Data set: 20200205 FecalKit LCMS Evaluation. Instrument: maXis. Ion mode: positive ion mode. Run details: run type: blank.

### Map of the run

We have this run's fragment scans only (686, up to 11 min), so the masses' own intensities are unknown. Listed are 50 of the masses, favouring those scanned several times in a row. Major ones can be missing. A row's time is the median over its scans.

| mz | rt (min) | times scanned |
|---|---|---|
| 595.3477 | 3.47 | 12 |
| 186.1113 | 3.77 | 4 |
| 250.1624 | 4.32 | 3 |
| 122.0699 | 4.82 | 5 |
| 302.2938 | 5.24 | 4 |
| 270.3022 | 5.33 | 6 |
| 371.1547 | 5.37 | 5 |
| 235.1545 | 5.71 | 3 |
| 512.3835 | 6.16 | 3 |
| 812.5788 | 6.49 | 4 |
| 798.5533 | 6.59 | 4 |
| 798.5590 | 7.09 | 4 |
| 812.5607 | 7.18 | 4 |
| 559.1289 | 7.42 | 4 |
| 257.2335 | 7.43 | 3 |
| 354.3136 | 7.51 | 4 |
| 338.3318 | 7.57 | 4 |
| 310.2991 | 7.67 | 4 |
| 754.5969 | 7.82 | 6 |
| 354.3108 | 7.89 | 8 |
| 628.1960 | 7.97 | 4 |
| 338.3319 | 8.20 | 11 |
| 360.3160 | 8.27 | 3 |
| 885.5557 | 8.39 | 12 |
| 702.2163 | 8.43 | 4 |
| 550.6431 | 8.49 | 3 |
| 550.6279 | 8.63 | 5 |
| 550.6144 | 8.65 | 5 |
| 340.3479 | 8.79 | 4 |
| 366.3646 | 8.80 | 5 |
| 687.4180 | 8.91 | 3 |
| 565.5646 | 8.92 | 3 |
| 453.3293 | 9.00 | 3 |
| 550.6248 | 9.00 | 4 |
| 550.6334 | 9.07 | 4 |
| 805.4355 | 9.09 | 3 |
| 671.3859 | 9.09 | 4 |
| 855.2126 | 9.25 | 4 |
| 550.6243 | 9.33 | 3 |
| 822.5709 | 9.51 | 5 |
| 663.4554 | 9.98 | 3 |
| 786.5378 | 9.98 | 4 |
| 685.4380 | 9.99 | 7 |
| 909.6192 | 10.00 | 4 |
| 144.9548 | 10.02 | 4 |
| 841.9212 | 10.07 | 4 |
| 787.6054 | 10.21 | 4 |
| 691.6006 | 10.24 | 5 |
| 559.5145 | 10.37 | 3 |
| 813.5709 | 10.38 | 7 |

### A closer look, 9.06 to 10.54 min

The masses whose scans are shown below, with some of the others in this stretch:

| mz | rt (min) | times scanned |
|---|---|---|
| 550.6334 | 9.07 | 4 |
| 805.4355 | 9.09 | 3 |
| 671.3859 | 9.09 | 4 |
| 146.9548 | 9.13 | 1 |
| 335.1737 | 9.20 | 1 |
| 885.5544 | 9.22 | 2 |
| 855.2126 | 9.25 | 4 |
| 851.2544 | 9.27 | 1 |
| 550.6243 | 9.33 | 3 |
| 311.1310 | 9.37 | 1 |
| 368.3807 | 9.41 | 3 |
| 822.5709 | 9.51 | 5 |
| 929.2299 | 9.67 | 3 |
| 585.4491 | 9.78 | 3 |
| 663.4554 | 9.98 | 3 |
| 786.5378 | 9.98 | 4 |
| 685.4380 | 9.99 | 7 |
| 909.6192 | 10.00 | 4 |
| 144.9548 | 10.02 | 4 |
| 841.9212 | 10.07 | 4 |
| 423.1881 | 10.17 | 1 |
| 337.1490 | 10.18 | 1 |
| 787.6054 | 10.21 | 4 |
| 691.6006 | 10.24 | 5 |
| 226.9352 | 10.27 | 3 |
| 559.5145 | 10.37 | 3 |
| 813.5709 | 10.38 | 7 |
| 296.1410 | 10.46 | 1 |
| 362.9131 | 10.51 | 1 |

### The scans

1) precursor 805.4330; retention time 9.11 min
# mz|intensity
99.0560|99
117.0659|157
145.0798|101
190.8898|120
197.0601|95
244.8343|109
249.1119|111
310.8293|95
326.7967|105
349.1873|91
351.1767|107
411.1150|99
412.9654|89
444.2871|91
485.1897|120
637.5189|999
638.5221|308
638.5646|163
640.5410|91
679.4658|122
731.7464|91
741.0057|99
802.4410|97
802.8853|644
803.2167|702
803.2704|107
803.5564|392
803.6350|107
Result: Small ions: 117.0659 C4H9N2O2+, 99.0560 C4H7N2O+.

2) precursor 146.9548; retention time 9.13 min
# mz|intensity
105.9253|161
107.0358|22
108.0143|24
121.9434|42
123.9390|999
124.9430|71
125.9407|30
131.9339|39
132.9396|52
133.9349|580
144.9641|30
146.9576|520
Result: Reads as inorganic or metal-containing ion.

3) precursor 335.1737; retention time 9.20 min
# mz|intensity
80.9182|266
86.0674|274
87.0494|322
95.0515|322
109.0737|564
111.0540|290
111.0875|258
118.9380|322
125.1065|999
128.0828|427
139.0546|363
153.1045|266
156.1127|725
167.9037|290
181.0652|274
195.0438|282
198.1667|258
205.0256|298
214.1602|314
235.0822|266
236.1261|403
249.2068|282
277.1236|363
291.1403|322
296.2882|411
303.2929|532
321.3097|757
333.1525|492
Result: Small ions: 156.1127 C7H14N3O+, 125.1065 C7H13N2+.

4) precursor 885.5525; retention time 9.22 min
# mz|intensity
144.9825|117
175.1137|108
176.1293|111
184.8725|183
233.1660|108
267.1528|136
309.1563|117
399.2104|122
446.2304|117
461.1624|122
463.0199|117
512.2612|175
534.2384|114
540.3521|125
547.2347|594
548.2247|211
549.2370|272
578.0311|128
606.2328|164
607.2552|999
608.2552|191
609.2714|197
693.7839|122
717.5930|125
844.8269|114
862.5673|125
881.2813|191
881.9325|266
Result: Likely formula C55H72N4O6 ([M+H]+, ion C55H73N4O6+). Likely class: Tetrapyrroles and derivatives. A better scan would help confirm this.
Structure candidates for C55H72N4O6 [M+H]+, most likely first: Pheophytin-b, C=Cc1c(C)c2cc3nc(c4c5[nH]c(cc6nc(cc1[nH]2)C(C=O)=C6CC)c(C)c5C(=O)C4C(=O)OC)C(CCC(=O)OCC=C(C)CCCC(C)CCCC(C)CCCC(C)C)C3C, p=15%; C=CC1=C(C)c2cc3[nH]c(c4c5nc(cc6[nH]c(cc1n2)c(C=O)c6CC)C(C)=C5C(=O)C4C(=O)OC)C(CCC(=O)OCC=C(C)CCCC(C)CCCC(C)CCCC(C)C)C3C, p=5%; something else, p=80%

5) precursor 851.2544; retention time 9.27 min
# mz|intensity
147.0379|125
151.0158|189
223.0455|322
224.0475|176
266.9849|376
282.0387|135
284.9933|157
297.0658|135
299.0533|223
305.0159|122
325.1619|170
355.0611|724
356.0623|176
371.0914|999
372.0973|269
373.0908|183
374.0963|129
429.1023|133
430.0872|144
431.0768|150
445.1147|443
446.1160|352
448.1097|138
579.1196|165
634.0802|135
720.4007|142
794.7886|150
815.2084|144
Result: Tentative composition C44H44NaO16+.

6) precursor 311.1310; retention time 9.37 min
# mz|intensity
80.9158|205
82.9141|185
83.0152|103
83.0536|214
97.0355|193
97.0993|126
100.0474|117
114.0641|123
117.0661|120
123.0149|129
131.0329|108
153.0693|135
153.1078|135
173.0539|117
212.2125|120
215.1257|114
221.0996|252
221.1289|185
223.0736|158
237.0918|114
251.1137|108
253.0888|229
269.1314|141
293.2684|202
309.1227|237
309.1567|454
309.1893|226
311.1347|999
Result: Small ions: 117.0661 C4H9N2O2+.

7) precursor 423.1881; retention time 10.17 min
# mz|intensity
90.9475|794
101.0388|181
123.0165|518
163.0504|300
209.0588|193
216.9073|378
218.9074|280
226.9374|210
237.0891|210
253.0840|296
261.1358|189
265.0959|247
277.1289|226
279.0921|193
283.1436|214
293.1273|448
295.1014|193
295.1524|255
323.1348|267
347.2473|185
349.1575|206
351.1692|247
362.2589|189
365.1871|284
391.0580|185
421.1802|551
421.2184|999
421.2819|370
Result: Neutral losses: C6H10O4 to 277.1289. Small ions: 101.0388 C8H5+.

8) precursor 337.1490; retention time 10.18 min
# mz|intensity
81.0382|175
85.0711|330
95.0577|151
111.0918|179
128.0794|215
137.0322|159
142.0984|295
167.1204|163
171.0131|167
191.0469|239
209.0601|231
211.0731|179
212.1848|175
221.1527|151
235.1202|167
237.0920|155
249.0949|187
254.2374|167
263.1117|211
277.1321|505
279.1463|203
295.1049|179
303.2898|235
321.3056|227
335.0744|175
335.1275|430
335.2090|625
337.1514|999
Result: Small ions: 111.0918 C6H11N2+.

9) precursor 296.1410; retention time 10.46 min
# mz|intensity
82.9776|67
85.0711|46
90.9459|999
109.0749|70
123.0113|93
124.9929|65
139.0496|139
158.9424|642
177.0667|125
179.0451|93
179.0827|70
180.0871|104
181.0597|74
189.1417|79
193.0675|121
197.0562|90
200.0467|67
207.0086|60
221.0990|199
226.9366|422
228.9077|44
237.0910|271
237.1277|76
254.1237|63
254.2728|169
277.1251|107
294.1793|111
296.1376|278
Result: Tentative composition C17H18N3O2+.

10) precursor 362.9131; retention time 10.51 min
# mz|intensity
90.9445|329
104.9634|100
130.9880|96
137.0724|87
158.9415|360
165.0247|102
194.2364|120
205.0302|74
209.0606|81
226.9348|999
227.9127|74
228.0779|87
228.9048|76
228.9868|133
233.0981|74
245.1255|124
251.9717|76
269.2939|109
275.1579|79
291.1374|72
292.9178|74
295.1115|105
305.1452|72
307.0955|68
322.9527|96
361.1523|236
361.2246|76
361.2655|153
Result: Tentative composition C12H5BrNaO7+.

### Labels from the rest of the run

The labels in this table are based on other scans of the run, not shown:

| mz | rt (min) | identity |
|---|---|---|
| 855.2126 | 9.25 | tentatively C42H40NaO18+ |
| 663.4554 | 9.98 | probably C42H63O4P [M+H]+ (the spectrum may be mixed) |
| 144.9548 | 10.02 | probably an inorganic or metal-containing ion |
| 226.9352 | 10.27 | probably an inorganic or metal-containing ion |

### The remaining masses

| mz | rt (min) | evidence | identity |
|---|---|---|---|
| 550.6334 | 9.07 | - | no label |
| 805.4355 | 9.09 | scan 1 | no label |
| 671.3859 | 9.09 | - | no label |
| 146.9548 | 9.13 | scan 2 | probably an inorganic or metal-containing ion |
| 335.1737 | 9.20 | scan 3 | no label |
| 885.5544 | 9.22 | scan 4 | probably C55H72N4O6 [M+H]+ |
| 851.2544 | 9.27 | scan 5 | tentatively C44H44NaO16+ |
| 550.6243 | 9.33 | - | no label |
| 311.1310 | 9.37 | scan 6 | no label |
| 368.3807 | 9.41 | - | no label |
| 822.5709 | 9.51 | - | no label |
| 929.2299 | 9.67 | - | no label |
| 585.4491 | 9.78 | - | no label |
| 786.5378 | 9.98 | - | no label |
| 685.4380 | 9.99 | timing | probably [M+Na]+ of the molecule that gives 663.4554 (C42H63O4P) |
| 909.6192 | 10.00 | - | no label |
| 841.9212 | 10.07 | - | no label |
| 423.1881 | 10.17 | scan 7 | no label |
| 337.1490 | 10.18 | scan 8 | no label |
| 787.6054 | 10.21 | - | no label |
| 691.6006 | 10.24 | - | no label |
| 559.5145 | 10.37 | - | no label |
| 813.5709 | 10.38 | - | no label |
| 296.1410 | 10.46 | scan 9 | tentatively C17H18N3O2+ |
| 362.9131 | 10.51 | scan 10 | tentatively C12H5BrNaO7+ |

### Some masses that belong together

- At 9.98 min, 2 masses probably come from one molecule, C42H63O4P: 663.4554 [M+H]+ and 685.4380 [M+Na]+.